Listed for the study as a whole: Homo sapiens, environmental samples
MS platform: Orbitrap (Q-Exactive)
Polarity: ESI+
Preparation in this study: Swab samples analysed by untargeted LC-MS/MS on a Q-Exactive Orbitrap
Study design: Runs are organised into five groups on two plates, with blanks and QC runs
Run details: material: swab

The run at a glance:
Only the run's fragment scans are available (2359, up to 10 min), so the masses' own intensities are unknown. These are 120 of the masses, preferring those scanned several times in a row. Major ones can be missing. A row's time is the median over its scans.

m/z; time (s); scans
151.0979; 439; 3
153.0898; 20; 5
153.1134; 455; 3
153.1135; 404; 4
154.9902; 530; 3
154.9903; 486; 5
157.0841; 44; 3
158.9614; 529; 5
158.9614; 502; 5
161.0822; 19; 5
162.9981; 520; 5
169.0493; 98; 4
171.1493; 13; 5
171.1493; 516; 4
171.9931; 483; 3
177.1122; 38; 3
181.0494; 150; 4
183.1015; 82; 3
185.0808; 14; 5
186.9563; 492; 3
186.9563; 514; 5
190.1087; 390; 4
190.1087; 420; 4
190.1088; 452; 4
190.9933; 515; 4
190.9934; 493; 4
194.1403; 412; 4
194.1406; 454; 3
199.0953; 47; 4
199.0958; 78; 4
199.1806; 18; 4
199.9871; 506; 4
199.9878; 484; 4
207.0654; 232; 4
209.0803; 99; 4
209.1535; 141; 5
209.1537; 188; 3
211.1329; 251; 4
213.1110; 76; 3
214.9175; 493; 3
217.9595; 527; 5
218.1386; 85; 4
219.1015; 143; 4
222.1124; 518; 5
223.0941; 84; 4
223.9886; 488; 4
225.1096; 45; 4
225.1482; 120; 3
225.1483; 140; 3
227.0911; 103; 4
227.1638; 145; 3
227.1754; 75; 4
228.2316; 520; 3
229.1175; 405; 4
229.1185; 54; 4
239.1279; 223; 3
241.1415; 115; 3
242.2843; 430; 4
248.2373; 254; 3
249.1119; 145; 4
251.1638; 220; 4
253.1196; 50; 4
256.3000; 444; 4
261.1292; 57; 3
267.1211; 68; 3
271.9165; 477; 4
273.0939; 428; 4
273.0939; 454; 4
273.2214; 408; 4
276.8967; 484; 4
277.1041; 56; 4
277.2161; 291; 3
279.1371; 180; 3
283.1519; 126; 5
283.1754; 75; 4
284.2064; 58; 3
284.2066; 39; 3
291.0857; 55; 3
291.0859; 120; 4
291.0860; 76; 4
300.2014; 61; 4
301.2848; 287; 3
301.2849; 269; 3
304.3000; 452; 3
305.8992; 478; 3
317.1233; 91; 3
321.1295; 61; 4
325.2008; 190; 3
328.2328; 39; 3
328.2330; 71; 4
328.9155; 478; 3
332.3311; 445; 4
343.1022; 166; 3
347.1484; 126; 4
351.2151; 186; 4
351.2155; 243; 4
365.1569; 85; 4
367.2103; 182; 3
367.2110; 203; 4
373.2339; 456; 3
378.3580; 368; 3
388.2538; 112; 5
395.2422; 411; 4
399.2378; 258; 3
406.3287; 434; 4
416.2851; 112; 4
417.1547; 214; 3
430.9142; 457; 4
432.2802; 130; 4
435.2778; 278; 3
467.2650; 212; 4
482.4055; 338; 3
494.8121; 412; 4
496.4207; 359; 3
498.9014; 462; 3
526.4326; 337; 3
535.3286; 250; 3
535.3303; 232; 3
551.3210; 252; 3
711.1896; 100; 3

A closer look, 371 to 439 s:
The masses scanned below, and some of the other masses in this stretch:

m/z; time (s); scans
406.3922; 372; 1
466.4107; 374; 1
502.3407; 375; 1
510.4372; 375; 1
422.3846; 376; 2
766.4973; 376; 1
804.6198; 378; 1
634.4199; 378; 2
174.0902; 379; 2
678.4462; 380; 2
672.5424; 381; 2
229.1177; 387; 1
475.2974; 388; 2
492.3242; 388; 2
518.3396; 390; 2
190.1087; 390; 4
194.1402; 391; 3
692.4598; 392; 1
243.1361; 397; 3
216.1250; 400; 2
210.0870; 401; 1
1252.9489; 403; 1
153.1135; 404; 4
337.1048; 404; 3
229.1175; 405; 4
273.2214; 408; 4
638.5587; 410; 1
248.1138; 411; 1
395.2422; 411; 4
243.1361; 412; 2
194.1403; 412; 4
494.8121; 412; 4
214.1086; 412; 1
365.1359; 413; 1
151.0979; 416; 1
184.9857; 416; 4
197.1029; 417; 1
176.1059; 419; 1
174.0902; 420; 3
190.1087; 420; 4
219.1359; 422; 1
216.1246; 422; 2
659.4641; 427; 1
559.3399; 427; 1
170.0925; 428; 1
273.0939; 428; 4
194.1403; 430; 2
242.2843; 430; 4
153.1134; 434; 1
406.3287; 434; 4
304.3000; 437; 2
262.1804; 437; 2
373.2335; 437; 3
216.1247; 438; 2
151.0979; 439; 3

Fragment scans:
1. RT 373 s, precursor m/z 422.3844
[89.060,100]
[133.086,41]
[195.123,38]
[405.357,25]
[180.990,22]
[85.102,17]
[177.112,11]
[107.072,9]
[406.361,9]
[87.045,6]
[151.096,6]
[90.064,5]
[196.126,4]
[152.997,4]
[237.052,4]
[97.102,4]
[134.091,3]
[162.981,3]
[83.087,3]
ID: [M+NH4]+ of C23H48O5; a weak lead is 2-[2-[2-(2-pentadecoxyethoxy)ethoxy]ethoxy]ethanol, CCCCCCCCCCCCCCCOCCOCCOCCOCCO or something close to it. (p = 0.53).
Peak assignments: 405.357 C23H49O5+ (loss of NH3) | 195.123 C8H19O5+ | 151.096 C6H15O4+ | 87.045 C4H7O2+ | 85.102 C6H13+

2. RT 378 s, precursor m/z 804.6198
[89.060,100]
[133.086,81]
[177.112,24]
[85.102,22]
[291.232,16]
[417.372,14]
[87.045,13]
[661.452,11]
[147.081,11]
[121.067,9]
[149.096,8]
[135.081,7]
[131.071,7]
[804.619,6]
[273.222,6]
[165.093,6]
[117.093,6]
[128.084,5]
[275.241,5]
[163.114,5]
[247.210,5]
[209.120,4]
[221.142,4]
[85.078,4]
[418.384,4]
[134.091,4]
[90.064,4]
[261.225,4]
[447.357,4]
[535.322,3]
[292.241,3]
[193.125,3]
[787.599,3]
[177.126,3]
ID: [M+NH4]+ of C44H82O11; a weak lead is CCCCCCCCCCCCCCCCCCc1ccc(OCCOCCOCCOCCOCCOCCOCCOCCOCCOCCO)cc1 or something close to it. (p = 0.51).
Ranked candidates for C44H82O11 [M+NH4]+: CCCCCCCCCCCCCCCCCCc1ccc(OCCOCCOCCOCCOCCOCCOCCOCCOCCOCCO)cc1, p=0.32 | none of these, p=0.68
Peak assignments: 804.619 C44H86NO11+ (precursor) | 661.452 C35H65O11+ | 417.372 C28H49O2+ | 291.232 C19H31O2+ | 273.222 C19H29O+ | 149.096 C10H13O+ | 147.081 C10H11O+ | 135.081 C9H11O+ | 131.071 C6H11O3+ | 87.045 C4H7O2+ | 85.102 C6H13+

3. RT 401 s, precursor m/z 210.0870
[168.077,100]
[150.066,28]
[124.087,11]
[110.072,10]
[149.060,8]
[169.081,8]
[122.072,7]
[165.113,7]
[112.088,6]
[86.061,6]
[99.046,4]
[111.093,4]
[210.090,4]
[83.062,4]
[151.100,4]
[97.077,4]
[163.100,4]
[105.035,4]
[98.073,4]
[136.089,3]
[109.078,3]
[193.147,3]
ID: Tentative composition C9H12N3O3+. (p = 0.85).
Peak assignments: 168.077 C7H10N3O2+ (loss of C2H2O) | 150.066 C7H8N3O+ (loss of C2H4O2) | 124.087 C6H10N3+ (loss of C3H2O3) | 122.072 C6H8N3+ (loss of C3H4O3) | 112.088 C5H10N3+ (loss of C4H2O3) | 110.072 C5H8N3+ | 86.061 C4H8NO+

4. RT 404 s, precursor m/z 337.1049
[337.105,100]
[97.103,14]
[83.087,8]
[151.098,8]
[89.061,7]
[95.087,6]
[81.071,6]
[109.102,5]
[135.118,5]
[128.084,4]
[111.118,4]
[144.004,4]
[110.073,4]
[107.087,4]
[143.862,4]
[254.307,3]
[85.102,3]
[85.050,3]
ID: Tentative composition C18H18NaO5+. A better scan would help confirm this.

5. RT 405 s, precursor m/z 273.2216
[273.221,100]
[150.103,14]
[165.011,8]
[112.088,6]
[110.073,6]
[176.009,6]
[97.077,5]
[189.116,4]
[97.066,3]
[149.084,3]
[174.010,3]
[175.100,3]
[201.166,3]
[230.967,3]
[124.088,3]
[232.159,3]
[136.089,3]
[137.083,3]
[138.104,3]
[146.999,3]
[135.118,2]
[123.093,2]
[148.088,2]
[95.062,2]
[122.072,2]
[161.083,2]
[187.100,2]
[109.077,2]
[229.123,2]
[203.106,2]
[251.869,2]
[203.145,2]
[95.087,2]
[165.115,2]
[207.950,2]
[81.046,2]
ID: Tentative composition C19H29O+. A better scan would help confirm this.

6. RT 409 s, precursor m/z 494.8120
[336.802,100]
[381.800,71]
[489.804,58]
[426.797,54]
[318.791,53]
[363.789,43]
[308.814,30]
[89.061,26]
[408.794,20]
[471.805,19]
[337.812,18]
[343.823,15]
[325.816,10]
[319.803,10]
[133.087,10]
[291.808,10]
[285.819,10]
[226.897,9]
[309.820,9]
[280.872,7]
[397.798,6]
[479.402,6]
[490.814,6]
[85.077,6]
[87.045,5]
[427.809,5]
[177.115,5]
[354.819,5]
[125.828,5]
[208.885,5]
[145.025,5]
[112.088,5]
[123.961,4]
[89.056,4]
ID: Reads as inorganic or metal-containing ion. (p = 0.80)

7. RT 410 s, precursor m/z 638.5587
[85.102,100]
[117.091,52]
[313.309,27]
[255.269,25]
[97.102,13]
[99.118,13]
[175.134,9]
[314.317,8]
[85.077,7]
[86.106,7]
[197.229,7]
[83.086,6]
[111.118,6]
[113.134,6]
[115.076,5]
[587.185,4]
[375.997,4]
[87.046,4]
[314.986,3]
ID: Small ions: 117.091 C6H13O2+, 85.102 C6H13+. No confident formula. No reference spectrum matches.

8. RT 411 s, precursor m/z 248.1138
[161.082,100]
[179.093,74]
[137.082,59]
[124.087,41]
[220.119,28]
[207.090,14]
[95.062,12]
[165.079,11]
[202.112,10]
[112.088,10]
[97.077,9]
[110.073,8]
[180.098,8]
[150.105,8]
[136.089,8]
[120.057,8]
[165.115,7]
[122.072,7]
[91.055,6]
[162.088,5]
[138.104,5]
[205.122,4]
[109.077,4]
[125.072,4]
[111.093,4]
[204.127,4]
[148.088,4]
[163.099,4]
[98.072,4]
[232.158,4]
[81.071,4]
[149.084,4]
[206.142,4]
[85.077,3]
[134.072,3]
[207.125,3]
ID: Tentative composition C11H14N5O2+. (p = 0.61).
Peak assignments: 220.119 C10H14N5O+ (loss of CO) | 179.093 C8H11N4O+ (loss of C3H3NO) | 165.079 C9H11NO2+• | 161.082 C8H9N4+ (loss of C3H5NO2) | 137.082 C6H9N4+ | 124.087 C6H10N3+ | 91.055 C7H7+

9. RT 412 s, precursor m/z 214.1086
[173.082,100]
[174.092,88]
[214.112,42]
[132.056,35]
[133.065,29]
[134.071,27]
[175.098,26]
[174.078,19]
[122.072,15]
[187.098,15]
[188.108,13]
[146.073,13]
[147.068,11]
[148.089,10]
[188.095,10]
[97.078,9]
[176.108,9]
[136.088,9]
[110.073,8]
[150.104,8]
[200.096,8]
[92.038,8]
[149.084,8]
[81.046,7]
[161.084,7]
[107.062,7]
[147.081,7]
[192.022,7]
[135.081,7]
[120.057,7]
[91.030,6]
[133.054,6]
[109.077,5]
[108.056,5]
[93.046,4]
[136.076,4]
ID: Tentative composition C11H12N5+. This spectrum alone may not be enough to confirm it.

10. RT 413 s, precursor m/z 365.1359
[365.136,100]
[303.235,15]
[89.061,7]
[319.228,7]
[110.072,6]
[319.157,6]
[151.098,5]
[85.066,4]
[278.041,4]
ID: The ion is C20H22NaO5+. Another ion of the same compound would help confirm this.

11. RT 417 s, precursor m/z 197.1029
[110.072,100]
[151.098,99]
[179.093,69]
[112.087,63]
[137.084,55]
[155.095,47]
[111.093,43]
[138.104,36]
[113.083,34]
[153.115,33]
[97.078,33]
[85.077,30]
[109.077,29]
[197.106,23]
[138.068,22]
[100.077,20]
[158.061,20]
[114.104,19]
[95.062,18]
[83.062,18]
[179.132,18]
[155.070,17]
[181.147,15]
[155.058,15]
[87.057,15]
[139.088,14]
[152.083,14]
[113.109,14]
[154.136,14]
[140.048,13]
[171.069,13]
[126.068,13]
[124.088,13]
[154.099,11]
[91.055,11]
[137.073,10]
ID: C8H13N4O2+; most likely C8H12N4O2 as [M+H]+. No structure assigned.

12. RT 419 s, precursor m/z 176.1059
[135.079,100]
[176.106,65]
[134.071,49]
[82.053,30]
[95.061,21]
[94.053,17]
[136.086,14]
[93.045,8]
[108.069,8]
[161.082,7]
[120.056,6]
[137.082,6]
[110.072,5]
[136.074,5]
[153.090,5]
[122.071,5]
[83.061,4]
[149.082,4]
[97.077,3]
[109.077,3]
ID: Small ions: 161.082 C8H9N4+, 137.082 C6H9N4+, 134.071 C7H8N3+, 120.056 C6H6N3+, 110.072 C5H8N3+. No confident formula. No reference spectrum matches.

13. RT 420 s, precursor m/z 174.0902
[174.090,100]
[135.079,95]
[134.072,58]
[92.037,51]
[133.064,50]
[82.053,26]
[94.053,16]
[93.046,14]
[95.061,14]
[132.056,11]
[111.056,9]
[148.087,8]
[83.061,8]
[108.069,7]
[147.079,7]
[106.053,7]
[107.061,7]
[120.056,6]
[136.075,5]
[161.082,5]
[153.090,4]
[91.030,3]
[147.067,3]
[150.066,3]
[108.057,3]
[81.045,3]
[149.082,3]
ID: Small ions: 161.082 C8H9N4+, 134.072 C7H8N3+, 132.056 C7H6N3+, 120.056 C6H6N3+, 107.061 C6H7N2+. No confident formula. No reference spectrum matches.

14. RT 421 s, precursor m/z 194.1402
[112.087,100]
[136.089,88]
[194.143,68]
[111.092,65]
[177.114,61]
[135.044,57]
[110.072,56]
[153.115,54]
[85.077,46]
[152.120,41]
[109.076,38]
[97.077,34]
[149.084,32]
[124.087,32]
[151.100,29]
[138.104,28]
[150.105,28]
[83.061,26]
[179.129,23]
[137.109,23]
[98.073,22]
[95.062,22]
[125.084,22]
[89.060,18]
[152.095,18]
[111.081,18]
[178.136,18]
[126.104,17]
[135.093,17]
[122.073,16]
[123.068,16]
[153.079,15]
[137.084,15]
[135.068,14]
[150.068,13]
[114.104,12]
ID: Precursor loses NH3 to 177.114, C3H6 to 152.095. Small ions: 124.087 C6H10N3+, 112.087 C5H10N3+, 111.092 C6H11N2+, 110.072 C5H8N3+, 109.076 C6H9N2+, 97.077 C5H9N2+. Possible markers: 110.072 (histidine immonium). No confident formula. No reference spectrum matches.

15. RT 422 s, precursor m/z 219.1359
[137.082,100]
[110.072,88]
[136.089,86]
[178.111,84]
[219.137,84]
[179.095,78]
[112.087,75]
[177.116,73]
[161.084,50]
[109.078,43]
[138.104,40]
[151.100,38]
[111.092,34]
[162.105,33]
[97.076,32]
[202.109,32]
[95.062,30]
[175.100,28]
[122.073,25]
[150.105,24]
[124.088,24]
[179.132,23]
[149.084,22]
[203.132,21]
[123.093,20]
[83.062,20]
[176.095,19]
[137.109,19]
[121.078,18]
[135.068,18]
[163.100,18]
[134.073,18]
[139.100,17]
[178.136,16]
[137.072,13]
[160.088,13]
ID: Tentative composition C10H15N6+. Another ion of the same compound would help confirm this. Some main peaks are unassigned, so the spectrum may be mixed.

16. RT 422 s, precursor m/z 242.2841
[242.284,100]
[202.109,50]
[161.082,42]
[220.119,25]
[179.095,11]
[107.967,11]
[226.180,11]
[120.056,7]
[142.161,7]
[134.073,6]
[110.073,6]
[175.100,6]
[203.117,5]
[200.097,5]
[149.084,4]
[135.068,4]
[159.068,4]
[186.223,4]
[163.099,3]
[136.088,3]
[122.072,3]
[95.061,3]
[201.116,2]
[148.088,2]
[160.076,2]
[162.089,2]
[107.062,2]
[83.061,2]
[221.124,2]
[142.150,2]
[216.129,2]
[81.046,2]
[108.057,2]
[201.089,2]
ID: Tentative composition C16H36N+. Some main peaks are unassigned, so the spectrum may be mixed.

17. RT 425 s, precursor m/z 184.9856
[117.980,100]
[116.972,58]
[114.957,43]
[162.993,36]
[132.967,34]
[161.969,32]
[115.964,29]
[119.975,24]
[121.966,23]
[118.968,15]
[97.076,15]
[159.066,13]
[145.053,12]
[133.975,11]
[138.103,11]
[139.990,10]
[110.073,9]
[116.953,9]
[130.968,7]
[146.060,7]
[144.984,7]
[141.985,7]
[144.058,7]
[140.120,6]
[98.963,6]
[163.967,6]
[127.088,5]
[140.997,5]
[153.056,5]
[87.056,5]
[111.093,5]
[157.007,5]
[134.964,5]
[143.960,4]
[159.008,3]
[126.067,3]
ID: Reads as inorganic or metal-containing ion. (p = 0.80)

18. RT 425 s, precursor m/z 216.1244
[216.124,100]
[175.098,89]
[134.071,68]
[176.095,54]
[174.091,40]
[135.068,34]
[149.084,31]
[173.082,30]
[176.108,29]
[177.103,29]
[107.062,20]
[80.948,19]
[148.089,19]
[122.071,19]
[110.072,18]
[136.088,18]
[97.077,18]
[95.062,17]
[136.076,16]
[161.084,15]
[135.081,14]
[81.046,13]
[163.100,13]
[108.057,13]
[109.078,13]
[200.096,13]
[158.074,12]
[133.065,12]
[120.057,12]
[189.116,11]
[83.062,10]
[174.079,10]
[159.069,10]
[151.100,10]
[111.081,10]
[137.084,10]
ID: The ion is C11H14N5+. A better scan would help confirm this.

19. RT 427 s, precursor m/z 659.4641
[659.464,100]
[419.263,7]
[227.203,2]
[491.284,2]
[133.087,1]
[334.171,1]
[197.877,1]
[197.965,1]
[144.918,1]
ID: Tentative composition C36H68O8P+.

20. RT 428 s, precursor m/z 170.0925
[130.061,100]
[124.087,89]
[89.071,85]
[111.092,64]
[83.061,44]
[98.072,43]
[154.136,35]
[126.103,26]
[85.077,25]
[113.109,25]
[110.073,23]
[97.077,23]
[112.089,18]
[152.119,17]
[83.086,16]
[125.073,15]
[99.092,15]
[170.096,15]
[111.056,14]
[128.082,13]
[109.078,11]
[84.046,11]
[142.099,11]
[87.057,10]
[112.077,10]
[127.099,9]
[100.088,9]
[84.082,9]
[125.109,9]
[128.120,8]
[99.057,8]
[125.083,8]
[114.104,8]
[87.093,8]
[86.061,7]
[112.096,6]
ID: C7H12N3O2+; most likely C7H11N3O2 as [M+H]+. No structure assigned. (p = 0.82).
Peak assignments: 130.061 C4H8N3O2+ (loss of C3H4) | 128.082 C5H10N3O+ (loss of C2H2O) | 126.103 C6H12N3+ (loss of CO2) | 124.087 C6H10N3+ (loss of CH2O2) | 111.092 C6H11N2+ (loss of CHNO2) | 111.056 C5H7N2O+ (loss of C2H5NO) | 99.092 C5H11N2+ (loss of C2HNO2) | 98.072 C4H8N3+ (loss of C3H4O2) | 97.077 C5H9N2+ (loss of C2H3NO2) | 89.071 C3H9N2O+ (loss of C4H3NO) | 85.077 C4H9N2+ (loss of C3H3NO2) | 83.086 C6H11+ (loss of CHN3O2) | 83.061 C4H7N2+ (loss of C3H5NO2)

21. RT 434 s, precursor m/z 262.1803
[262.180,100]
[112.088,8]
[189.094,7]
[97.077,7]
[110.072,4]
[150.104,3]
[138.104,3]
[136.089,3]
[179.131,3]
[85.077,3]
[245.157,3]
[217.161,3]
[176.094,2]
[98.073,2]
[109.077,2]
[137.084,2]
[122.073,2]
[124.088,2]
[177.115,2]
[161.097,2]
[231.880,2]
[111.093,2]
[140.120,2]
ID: Tentative composition C16H24NO2+. (p = 0.77).
Peak assignments: 262.180 C16H24NO2+ (precursor) | 179.131 C11H17NO+• | 150.104 C10H14O+• | 137.084 C8H11NO+• | 136.089 C9H12O+• | 122.073 C8H10O+•

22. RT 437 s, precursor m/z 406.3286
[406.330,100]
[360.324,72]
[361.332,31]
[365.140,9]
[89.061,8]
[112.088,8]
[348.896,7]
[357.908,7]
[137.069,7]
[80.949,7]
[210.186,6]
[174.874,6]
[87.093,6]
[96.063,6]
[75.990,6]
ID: C23H45NNaO3+; most likely C23H45NO3 as [M+Na]+. No structure assigned. A better scan would help confirm this. (p = 0.71).
Ranked candidates for C23H45NO3 [M+Na]+: Serinolamide A, CCCCCCCCCCCCCC=CCCC(=O)N(C)C(CO)COC, p=0.11 | 11-(dodecanoylamino)undecanoic acid, CCCCCCCCCCCC(=O)NCCCCCCCCCCC(=O)O, p=0.03 | none of these, p=0.86
Peak assignments: 406.330 C23H45NNaO3+ (precursor) | 360.324 C22H43NNaO+ (loss of CH2O2) | 210.186 C13H24NO+

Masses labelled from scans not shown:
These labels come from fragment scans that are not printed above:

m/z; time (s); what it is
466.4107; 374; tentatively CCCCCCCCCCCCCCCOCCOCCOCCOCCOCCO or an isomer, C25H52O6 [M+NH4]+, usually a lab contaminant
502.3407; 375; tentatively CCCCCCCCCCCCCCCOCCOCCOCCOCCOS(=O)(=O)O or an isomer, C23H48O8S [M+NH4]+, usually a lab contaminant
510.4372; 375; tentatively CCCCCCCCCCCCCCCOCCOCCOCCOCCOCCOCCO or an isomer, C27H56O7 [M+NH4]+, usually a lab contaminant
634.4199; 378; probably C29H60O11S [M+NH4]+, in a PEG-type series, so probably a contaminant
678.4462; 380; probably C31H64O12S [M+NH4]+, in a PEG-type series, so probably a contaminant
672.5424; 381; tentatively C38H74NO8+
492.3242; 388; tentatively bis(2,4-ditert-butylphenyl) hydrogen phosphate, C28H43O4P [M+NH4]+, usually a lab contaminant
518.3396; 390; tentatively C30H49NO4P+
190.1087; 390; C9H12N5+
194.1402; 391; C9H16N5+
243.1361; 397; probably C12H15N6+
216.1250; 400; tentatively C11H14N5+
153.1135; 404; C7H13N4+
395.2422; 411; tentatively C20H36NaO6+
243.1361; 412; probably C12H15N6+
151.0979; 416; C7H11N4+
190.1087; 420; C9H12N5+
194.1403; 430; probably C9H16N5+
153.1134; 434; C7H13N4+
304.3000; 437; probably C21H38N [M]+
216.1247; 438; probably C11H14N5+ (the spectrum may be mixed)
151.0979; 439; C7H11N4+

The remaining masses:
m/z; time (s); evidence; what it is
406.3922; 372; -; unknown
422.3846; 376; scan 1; tentatively 2-[2-[2-(2-pentadecoxyethoxy)ethoxy]ethoxy]ethanol or an isomer, C23H48O5 [M+NH4]+, usually a lab contaminant
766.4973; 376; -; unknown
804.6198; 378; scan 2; tentatively CCCCCCCCCCCCCCCCCCc1ccc(OCCOCCOCCOCCOCCOCCOCCOCCOCCOCCO)cc1 or an isomer, C44H82O11 [M+NH4]+, usually a lab contaminant
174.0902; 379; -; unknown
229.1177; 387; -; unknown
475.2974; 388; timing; probably [M+H]+ of the molecule that gives 492.3242 (C28H43O4P), usually a lab contaminant
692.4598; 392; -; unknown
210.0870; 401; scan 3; tentatively C9H12N3O3+
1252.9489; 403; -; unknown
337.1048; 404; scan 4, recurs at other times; tentatively C18H18NaO5+ (perhaps background, or a peak's tail)
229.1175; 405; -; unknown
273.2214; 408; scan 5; tentatively C19H29O+
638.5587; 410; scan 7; unknown
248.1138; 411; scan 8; tentatively C11H14N5O2+
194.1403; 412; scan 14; unknown
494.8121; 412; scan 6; probably an inorganic or metal-containing ion
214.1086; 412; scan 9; tentatively C11H12N5+
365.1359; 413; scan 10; probably C20H22NaO5+
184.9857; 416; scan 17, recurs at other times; probably an inorganic or metal-containing ion (perhaps background, or a peak's tail)
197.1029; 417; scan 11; probably C8H12N4O2 [M+H]+
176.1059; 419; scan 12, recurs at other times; unknown (perhaps background, or a peak's tail)
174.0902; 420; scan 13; unknown
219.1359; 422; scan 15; tentatively C10H15N6+ (the spectrum may be mixed)
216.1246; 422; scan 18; probably C11H14N5+
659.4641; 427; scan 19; tentatively C36H68O8P+
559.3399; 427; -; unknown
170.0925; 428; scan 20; probably C7H11N3O2 [M+H]+
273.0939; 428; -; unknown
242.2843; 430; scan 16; tentatively C16H36N+ (the spectrum may be mixed)
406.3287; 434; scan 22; probably C23H45NO3 [M+Na]+
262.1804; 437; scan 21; tentatively C16H24NO2+
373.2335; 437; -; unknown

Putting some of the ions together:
- At 388 s, 2 masses probably come from one molecule, tentatively bis(2,4-ditert-butylphenyl) hydrogen phosphate (C28H43O4P), usually a lab contaminant: 492.3242 [M+NH4]+ and 475.2974 [M+H]+.